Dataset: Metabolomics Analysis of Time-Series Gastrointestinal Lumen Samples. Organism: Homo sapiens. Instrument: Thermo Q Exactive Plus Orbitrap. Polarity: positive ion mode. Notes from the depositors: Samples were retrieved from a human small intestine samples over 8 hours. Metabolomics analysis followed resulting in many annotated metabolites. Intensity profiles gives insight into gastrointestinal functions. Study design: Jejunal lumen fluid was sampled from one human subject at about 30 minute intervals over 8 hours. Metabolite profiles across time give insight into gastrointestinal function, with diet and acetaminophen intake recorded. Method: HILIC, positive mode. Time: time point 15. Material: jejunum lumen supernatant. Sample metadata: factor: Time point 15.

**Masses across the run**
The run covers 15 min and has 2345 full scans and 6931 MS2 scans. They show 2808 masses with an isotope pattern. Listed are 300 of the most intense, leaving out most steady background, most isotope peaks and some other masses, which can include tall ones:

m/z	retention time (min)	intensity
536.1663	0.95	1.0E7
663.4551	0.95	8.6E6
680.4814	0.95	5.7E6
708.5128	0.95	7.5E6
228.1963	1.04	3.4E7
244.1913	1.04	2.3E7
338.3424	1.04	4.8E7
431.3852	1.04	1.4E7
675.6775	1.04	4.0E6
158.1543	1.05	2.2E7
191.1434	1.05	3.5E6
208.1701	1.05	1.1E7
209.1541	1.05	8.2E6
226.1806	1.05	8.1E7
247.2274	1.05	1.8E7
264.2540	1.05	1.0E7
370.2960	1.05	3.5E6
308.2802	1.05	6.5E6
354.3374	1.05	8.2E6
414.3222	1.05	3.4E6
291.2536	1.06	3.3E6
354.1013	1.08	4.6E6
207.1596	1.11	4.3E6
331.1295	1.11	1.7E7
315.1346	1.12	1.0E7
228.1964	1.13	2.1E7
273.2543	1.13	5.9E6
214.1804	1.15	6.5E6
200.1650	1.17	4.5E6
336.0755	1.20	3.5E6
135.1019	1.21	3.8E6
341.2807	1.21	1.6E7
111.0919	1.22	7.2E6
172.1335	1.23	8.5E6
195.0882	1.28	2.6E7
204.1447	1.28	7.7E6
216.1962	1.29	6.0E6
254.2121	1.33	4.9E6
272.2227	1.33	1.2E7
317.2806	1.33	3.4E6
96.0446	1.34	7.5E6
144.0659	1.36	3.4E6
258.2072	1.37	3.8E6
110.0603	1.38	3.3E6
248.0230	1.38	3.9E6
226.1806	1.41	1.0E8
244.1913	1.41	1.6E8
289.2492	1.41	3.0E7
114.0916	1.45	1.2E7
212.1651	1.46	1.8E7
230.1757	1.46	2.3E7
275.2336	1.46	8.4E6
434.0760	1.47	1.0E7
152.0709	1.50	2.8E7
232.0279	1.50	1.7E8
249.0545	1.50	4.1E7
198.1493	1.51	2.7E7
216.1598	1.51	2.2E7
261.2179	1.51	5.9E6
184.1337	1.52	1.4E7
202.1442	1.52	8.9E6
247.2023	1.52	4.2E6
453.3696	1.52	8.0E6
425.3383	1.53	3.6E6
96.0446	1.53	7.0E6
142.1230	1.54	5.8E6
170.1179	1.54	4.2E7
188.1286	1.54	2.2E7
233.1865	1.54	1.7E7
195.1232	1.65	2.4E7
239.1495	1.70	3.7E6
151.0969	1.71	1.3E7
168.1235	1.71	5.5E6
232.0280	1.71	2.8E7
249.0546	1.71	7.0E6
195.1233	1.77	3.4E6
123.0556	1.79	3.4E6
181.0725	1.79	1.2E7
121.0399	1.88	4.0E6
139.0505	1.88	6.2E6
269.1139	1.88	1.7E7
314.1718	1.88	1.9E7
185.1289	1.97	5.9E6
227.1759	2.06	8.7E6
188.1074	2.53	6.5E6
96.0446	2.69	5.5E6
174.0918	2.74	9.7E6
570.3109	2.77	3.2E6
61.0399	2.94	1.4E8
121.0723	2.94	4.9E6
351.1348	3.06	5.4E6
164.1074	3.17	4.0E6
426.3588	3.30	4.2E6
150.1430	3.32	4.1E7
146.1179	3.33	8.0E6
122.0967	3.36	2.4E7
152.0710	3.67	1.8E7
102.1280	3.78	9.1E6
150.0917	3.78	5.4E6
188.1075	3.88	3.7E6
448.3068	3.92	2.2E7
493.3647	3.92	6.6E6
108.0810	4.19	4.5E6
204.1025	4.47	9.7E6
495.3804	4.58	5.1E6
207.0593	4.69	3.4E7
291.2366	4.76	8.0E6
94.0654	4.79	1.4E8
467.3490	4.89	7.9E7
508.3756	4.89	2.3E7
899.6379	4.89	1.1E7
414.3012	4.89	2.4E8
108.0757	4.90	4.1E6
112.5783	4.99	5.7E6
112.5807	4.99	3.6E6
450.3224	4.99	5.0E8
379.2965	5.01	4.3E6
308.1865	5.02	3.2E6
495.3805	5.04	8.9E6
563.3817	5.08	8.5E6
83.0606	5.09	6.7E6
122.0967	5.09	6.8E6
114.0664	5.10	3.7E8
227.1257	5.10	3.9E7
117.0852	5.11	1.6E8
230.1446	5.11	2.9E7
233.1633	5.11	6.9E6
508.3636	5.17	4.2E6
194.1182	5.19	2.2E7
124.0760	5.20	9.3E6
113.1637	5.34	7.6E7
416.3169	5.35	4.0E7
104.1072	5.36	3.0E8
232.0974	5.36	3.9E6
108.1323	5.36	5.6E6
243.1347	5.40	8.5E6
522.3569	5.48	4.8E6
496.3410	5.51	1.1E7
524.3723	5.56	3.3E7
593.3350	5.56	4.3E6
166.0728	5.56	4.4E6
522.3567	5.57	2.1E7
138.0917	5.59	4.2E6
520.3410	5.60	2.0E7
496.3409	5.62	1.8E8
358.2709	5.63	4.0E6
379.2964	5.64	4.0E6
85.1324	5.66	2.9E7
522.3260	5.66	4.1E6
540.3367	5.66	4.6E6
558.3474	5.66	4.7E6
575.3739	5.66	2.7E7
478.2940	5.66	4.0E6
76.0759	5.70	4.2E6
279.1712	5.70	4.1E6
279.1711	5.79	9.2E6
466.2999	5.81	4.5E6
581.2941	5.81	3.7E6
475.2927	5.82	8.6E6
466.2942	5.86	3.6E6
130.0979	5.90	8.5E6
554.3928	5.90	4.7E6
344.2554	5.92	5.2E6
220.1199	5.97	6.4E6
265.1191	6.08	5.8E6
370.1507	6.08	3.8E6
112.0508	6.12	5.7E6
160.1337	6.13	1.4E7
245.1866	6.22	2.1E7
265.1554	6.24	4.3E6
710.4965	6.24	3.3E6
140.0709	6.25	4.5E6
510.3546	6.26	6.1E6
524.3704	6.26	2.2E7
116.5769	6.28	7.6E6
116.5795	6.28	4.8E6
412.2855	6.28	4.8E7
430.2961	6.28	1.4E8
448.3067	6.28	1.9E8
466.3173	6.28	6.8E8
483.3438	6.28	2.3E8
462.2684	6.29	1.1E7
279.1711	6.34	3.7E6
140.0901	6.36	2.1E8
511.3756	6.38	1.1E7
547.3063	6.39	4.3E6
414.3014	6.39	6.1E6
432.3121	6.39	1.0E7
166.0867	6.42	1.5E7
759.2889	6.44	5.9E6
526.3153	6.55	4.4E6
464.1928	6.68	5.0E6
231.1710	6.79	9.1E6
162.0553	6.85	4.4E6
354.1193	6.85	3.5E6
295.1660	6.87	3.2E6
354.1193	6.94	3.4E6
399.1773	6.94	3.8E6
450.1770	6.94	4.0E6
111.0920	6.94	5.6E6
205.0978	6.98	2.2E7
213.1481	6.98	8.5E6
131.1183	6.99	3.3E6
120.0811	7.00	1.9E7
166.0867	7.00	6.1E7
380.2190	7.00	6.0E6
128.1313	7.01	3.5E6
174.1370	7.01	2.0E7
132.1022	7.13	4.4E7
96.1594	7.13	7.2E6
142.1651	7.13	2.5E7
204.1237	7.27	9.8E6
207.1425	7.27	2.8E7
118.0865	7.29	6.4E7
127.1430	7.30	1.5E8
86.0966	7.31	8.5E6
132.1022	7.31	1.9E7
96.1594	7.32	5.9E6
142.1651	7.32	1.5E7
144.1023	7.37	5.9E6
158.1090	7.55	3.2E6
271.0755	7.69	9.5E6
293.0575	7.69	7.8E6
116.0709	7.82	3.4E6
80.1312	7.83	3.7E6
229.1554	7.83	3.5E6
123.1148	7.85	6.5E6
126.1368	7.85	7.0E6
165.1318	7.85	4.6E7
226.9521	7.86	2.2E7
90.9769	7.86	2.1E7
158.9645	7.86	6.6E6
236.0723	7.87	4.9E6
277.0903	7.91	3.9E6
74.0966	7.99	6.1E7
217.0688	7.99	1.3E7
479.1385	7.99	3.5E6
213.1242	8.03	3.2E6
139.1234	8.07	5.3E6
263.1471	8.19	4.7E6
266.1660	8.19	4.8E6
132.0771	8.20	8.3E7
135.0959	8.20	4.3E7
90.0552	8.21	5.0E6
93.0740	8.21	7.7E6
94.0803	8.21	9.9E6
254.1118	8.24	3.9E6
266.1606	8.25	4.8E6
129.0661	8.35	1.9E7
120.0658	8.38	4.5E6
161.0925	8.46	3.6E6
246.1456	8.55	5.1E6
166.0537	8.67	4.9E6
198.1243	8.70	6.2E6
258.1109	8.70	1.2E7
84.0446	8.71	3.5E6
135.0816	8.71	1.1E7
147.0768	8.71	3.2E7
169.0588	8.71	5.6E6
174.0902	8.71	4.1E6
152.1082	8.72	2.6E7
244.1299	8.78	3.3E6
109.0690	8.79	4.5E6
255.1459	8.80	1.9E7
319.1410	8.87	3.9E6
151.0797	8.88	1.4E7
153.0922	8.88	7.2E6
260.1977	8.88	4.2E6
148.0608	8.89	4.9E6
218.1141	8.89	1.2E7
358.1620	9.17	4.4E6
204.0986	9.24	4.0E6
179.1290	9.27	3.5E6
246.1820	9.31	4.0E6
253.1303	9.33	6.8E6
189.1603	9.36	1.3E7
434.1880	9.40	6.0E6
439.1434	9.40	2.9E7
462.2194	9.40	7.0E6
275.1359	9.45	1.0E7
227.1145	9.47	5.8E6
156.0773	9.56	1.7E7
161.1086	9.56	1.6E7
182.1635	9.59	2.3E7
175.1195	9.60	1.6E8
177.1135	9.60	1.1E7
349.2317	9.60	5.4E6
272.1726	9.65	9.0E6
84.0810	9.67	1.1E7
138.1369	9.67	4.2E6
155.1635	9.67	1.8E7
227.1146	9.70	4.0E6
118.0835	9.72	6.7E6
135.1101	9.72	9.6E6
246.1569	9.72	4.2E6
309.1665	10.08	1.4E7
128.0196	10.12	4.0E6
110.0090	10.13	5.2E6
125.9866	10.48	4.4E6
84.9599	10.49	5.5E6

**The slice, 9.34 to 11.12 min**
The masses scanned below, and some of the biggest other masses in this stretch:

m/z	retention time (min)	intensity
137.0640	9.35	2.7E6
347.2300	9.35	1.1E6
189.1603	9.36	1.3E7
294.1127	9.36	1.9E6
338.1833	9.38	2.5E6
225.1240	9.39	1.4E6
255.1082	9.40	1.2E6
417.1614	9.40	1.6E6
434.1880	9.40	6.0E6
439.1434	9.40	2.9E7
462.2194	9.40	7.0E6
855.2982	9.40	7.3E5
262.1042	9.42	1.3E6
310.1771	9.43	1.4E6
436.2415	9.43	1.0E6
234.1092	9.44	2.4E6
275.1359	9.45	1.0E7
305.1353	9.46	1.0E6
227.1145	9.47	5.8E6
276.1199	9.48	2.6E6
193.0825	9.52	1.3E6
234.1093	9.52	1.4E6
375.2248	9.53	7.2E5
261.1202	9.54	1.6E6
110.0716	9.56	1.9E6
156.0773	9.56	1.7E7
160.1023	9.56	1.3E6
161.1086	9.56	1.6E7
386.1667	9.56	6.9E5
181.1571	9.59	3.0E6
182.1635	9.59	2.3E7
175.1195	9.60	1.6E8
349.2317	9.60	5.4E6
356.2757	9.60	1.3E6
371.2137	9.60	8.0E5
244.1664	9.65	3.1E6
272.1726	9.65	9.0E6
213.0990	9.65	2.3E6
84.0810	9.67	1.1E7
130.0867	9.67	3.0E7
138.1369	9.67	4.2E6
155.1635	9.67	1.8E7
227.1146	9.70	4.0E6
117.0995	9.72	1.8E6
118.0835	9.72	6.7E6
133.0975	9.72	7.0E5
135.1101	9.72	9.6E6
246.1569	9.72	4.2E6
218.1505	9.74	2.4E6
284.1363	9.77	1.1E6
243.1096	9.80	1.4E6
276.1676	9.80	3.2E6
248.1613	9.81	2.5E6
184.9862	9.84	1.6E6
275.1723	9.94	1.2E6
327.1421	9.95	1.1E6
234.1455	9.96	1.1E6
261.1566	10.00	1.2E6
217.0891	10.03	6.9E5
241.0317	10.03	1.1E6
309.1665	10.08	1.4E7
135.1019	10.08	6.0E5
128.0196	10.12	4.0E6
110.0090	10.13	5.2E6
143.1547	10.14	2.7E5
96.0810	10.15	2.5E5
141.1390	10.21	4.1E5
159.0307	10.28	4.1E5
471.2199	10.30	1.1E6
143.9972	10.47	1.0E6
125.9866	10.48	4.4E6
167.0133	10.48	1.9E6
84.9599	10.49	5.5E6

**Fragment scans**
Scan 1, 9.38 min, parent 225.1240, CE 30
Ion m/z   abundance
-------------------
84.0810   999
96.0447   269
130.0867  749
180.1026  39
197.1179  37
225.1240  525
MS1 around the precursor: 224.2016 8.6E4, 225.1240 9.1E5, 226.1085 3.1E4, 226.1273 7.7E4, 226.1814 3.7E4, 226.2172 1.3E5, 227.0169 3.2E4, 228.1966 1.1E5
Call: The ion is C11H17N2O3+. Class: Carboxylic acids and derivatives.

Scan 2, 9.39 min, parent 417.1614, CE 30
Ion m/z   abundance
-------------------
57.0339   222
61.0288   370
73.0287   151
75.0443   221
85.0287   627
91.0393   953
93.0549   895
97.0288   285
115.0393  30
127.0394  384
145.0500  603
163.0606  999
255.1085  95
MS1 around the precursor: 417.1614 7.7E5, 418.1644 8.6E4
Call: Likely formula C15H28O13 ([M+H]+, ion C15H29O13+). Class: Glycerolipids.

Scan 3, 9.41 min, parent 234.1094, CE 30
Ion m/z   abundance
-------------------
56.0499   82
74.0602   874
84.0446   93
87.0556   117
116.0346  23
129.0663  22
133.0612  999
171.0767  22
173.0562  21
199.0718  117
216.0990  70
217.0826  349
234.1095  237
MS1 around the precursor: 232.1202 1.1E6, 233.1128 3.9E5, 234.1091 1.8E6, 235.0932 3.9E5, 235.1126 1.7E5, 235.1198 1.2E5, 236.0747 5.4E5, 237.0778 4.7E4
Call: Likely formula C8H15N3O5 ([M+H]+, ion C8H16N3O5+). Class: Carboxylic acids and derivatives.
Candidates for C8H15N3O5 [M+H]+, with the chance of each:
- Thr-Asn, CC(O)C(N)C(=O)NC(CC(N)=O)C(=O)O (49%)
- something else (51%)

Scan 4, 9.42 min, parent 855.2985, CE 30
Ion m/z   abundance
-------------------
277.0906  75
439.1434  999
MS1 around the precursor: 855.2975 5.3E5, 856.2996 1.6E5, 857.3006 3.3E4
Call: Appears at about the same time as scan 2, and the two masses fit one molecule, C15H28O13, as [M+H]+ there and [2M+Na]+ here. So this ion is probably C30H56NaO26+.

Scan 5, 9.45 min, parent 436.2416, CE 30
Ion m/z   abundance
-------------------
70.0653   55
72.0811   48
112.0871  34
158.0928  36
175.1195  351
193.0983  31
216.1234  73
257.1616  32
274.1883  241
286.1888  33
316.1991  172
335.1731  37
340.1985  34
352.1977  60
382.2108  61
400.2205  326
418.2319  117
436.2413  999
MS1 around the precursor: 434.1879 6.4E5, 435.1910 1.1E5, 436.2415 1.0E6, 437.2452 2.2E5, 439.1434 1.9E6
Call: Likely formula C17H33N5O8 ([M+H]+, ion C17H34N5O8+). Class: Carboxylic acids and derivatives.

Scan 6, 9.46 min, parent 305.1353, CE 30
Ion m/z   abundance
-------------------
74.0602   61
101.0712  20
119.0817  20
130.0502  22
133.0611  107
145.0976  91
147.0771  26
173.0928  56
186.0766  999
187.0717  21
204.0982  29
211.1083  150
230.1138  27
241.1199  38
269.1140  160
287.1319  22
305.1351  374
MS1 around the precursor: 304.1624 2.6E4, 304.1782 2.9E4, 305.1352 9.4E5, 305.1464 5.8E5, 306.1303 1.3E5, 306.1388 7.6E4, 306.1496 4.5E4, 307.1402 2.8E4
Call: Best ion formula, uncertain: C12H21N2O7+. Class: Carboxylic acids and derivatives.
Candidates for C12H20N2O7 [M+H]+, with the chance of each:
- Deoxymugineic acid (DMA), O=C(O)C(O)CCNC(CCN1CCC1C(=O)O)C(=O)O (33%)
- something else (67%)

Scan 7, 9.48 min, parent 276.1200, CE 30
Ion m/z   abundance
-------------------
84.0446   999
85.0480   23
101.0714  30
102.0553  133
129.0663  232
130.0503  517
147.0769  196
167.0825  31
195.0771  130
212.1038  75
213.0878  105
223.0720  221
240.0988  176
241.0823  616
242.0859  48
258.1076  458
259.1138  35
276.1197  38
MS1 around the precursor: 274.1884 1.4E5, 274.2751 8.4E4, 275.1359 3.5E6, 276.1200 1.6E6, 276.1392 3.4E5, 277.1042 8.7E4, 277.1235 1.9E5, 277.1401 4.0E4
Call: The ion is C10H18N3O6+. Class: Carboxylic acids and derivatives.

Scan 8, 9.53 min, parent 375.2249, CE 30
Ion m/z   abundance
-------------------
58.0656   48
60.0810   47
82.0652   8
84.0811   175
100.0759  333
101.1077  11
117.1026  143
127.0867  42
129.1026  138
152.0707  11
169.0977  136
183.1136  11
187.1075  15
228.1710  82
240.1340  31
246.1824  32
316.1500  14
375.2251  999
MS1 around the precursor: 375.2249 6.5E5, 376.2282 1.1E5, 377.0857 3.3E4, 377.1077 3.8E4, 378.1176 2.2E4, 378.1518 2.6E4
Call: The ion is C16H31N4O6+. Class: Carboxylic acids and derivatives.

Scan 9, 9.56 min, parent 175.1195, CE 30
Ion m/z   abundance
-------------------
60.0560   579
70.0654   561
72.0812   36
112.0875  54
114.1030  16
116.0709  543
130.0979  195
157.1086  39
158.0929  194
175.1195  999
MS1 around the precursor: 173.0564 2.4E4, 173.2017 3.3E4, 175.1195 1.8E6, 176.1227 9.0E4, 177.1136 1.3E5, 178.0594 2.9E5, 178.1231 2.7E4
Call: [M+H]+ of Arginine (C6H14N4O2); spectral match. N=C(N)NCCCC(N)C(=O)O. Belongs to Organic acids and derivatives > Carboxylic acids and derivatives.

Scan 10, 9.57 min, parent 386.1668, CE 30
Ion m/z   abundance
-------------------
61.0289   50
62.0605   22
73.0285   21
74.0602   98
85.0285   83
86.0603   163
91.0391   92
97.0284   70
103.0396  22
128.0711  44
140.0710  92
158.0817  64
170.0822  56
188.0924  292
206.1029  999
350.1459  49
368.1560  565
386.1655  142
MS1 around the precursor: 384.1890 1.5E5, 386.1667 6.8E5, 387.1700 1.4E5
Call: Likely formula C14H27NO11 ([M+H]+, ion C14H28NO11+). Class: Organooxygen compounds.

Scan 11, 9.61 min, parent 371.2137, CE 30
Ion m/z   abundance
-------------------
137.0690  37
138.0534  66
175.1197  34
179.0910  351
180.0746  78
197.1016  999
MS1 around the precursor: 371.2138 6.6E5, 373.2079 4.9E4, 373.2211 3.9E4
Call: Comes out with scan 9, and together they fit one molecule, C6H14N4O2, as [M+H]+ there and [2M+Na]+ here. So this ion is probably C12H28N8NaO4+.

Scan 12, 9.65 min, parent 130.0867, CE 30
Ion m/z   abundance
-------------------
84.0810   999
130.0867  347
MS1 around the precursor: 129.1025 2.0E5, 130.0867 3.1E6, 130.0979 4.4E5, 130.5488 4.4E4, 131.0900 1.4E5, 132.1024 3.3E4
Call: Likely formula C6H11NO2 ([M+H]+, ion C6H12NO2+). Class: Carboxylic acids and derivatives.

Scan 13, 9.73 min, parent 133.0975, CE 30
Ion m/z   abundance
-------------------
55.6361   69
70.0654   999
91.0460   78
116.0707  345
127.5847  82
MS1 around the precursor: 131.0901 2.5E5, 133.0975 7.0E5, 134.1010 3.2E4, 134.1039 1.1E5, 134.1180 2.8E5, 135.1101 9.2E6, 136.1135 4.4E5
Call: Likely formula C5H12N2O2 ([M+H]+, ion C5H13N2O2+). Class: Carboxylic acids and derivatives.
Candidates for C5H12N2O2 [M+H]+, with the chance of each:
- Ornithine, NCCCC(N)C(=O)O (34%)
- something else (66%)

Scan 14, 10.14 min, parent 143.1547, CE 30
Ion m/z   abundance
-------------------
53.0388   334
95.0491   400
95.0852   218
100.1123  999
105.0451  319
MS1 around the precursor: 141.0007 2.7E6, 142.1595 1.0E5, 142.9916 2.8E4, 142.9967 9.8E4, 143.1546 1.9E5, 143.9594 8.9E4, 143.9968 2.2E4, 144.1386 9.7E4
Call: Likely formula C8H18N2 ([M+H]+, ion C8H19N2+).

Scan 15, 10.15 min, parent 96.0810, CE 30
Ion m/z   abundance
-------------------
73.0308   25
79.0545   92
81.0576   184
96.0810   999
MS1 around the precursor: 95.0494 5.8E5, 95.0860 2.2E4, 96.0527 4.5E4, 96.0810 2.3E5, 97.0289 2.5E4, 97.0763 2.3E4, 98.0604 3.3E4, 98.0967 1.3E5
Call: Likely formula C6H9N ([M+H]+, ion C6H10N+).
Candidates for C6H9N [M+H]+, with the chance of each:
- 2,5-Dimethyl-1H-pyrrole, Cc1ccc(C)[nH]1 (37%)
- something else (63%)

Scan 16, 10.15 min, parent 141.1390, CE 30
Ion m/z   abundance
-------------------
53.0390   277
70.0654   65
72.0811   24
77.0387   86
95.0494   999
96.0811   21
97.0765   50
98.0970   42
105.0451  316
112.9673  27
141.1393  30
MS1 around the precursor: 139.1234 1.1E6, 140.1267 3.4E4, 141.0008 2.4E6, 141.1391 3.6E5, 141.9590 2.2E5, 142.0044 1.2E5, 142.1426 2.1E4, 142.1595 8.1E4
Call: Likely formula C8H16N2 ([M+H]+, ion C8H17N2+). Some main peaks are unassigned, so the spectrum may be mixed. The spectrum may be mixed.

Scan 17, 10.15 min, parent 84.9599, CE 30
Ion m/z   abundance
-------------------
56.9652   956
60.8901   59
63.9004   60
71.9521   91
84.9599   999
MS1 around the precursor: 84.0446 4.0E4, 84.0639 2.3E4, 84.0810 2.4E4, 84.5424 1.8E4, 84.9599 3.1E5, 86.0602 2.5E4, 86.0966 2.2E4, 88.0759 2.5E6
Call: Reads as inorganic or metal-containing ion. This scan alone may not settle the call.

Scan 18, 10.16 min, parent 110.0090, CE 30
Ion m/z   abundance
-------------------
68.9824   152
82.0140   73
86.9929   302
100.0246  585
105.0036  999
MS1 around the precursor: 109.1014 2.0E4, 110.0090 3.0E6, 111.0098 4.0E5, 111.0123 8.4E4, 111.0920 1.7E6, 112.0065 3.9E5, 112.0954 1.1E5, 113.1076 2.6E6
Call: Probably not a sample metabolite as such: magnesium adduct ion, MgC3H4NO2+.

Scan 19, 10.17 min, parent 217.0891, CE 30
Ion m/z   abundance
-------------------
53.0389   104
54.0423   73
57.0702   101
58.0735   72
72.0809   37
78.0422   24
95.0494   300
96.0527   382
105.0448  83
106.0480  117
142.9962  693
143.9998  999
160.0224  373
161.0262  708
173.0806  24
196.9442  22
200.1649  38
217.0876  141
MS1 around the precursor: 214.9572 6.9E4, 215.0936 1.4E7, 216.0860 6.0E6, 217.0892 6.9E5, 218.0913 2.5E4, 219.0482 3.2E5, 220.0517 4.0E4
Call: Probably not a sample metabolite as such: magnesium adduct ion, MgC4H16N3O4Na+.

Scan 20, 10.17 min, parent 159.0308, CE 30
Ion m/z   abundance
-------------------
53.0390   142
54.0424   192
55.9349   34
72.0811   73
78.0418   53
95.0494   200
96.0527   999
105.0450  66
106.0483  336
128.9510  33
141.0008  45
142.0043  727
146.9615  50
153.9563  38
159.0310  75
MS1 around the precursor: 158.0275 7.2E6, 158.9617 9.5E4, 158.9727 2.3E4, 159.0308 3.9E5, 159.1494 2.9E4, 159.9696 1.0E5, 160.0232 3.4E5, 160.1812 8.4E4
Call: Neutral losses: NH3 to 142.0043. Fragments with one fitting formula: 95.0494 C6H7O+, 53.0390 C4H5+.

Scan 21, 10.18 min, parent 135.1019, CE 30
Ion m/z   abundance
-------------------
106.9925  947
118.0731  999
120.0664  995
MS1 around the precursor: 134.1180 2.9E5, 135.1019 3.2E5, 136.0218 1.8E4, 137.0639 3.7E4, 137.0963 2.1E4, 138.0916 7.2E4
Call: Likely formula C6H14O3 ([M+H]+, ion C6H15O3+).

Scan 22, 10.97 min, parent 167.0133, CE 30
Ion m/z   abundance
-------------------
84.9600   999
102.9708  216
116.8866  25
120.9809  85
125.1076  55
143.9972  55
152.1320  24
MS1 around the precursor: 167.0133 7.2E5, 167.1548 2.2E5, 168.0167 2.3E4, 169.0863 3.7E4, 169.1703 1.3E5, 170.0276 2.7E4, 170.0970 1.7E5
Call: Reads as inorganic or metal-containing ion.

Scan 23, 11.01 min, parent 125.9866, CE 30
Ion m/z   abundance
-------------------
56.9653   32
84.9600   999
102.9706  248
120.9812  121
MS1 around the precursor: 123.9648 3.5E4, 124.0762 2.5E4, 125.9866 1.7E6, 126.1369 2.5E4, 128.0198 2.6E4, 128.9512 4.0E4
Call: Probably not a sample metabolite as such: calcium adduct ion, CaC3H4NO2+.

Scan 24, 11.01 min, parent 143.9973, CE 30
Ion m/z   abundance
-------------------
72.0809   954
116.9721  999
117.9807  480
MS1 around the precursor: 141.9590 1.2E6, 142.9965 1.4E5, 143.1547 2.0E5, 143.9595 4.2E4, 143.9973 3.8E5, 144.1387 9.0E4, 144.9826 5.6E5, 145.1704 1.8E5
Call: Reads as inorganic or metal-containing ion. This scan alone may not settle the call.

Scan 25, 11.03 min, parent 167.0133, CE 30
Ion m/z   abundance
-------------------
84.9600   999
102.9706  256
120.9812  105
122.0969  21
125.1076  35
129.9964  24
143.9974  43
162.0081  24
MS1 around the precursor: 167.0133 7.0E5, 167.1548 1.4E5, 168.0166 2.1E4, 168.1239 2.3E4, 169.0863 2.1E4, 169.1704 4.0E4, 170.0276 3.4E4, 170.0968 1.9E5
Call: Reads as inorganic or metal-containing ion.

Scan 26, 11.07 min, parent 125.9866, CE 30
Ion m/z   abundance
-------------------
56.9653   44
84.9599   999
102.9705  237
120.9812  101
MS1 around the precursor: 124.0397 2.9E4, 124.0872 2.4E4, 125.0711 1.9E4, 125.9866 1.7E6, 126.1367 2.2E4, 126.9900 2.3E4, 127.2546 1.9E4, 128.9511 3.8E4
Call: Probably not a sample metabolite as such: calcium adduct ion, CaC3H4NO2+.

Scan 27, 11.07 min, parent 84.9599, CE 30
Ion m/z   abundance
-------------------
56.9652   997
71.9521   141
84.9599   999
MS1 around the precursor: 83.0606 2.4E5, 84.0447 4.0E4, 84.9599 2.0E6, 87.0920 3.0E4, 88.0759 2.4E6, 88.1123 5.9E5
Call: Reads as inorganic or metal-containing ion. This scan alone may not settle the call.

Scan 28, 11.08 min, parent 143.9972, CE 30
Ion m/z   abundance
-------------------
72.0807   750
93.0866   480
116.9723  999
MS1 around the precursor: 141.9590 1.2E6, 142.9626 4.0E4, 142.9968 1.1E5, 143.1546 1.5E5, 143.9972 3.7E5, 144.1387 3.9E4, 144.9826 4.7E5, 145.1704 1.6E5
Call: Reads as inorganic or metal-containing ion. This scan alone may not settle the call.

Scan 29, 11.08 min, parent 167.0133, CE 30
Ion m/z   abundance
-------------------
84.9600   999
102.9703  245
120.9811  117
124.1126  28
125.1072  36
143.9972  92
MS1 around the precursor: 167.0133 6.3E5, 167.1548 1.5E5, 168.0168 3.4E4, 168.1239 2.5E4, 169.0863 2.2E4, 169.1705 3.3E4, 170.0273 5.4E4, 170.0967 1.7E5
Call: Reads as inorganic or metal-containing ion.

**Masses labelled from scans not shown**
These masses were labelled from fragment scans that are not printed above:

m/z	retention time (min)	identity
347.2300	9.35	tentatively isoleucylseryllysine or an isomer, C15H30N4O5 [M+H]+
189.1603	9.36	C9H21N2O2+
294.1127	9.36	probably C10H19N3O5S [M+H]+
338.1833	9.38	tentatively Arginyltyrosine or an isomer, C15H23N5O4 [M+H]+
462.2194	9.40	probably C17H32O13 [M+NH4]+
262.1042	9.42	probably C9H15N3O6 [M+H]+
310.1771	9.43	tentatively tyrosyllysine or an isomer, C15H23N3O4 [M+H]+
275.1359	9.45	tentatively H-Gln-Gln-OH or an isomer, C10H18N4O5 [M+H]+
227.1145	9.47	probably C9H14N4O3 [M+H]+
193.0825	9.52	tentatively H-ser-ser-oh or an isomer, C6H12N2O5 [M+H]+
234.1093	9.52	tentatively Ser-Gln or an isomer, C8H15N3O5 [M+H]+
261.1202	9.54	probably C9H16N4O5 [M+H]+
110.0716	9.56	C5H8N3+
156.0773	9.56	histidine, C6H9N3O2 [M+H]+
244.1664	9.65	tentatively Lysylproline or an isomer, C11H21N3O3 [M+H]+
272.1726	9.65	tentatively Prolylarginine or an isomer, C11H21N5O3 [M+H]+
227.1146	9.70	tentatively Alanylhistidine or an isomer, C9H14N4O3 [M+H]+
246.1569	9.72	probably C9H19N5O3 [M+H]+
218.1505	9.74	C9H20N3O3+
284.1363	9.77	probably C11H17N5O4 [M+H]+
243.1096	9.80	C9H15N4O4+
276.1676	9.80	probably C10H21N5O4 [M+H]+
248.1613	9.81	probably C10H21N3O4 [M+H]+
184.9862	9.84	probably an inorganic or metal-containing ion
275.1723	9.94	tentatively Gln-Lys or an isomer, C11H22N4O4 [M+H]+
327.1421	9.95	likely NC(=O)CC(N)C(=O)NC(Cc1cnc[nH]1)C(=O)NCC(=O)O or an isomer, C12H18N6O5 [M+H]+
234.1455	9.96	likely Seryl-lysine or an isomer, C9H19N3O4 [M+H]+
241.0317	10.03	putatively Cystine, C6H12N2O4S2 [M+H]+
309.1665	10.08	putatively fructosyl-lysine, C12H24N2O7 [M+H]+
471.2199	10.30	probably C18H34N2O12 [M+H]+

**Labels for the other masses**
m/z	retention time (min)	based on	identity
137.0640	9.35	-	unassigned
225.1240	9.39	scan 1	C11H17N2O3+
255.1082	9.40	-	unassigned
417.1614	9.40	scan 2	probably C15H28O13 [M+H]+
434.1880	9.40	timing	probably [M+NH4]+ of the molecule that gives 417.1614 (C15H28O13)
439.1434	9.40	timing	probably [M+Na]+ of the molecule that gives 417.1614 (C15H28O13)
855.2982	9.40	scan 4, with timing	probably [2M+Na]+ of the molecule that gives 417.1614 (C15H28O13)
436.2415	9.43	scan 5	probably C17H33N5O8 [M+H]+
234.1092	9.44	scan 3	probably C8H15N3O5 [M+H]+
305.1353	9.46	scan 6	tentatively C12H21N2O7+
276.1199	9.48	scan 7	C10H18N3O6+
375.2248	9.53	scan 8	C16H31N4O6+
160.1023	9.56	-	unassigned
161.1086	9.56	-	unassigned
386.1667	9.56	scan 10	probably C14H27NO11 [M+H]+
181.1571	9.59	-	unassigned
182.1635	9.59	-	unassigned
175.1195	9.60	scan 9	putatively Arginine, C6H14N4O2 [M+H]+
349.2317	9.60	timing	probably [2M+H]+ of the molecule that gives 175.1195 (putatively Arginine)
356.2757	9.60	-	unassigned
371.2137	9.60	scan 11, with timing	probably [2M+Na]+ of the molecule that gives 175.1195 (putatively Arginine)
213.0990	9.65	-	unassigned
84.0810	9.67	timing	probably an in-source fragment of the molecule that gives 130.0867 (C6H11NO2)
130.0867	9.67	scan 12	probably C6H11NO2 [M+H]+
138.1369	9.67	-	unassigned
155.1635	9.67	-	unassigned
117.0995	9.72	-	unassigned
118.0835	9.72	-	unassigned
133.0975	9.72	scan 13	probably C5H12N2O2 [M+H]+
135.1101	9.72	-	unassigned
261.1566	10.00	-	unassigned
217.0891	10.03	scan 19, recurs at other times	probably a magnesium adduct ion (perhaps background, or a peak's tail)
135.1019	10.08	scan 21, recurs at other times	probably C6H14O3 [M+H]+ (perhaps background, or a peak's tail)
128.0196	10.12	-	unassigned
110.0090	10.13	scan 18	probably a magnesium adduct ion
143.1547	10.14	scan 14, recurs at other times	probably C8H18N2 [M+H]+ (perhaps background, or a peak's tail)
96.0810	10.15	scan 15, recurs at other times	probably C6H9N [M+H]+ (perhaps background, or a peak's tail)
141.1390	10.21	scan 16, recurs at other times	probably C8H16N2 [M+H]+ (the spectrum may be mixed) (perhaps background, or a peak's tail)
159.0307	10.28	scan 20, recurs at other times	unassigned (perhaps background, or a peak's tail)
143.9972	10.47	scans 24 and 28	probably an inorganic or metal-containing ion
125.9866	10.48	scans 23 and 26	probably a calcium adduct ion
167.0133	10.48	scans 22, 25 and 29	probably an inorganic or metal-containing ion
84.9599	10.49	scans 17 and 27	probably an inorganic or metal-containing ion

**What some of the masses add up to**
- At 9.40 min, 4 masses probably come from one molecule, C15H28O13: 417.1614 [M+H]+, 439.1434 [M+Na]+, 434.1880 [M+NH4]+ and 855.2982 [2M+Na]+.
- At 9.60 min, 3 masses probably come from one molecule, putatively Arginine (C6H14N4O2): 175.1195 [M+H]+, 349.2317 [2M+H]+ and 371.2137 [2M+Na]+.
- At 9.67 min, 2 masses probably come from one molecule, C6H11NO2: 130.0867 [M+H]+ and 84.0810 fragment.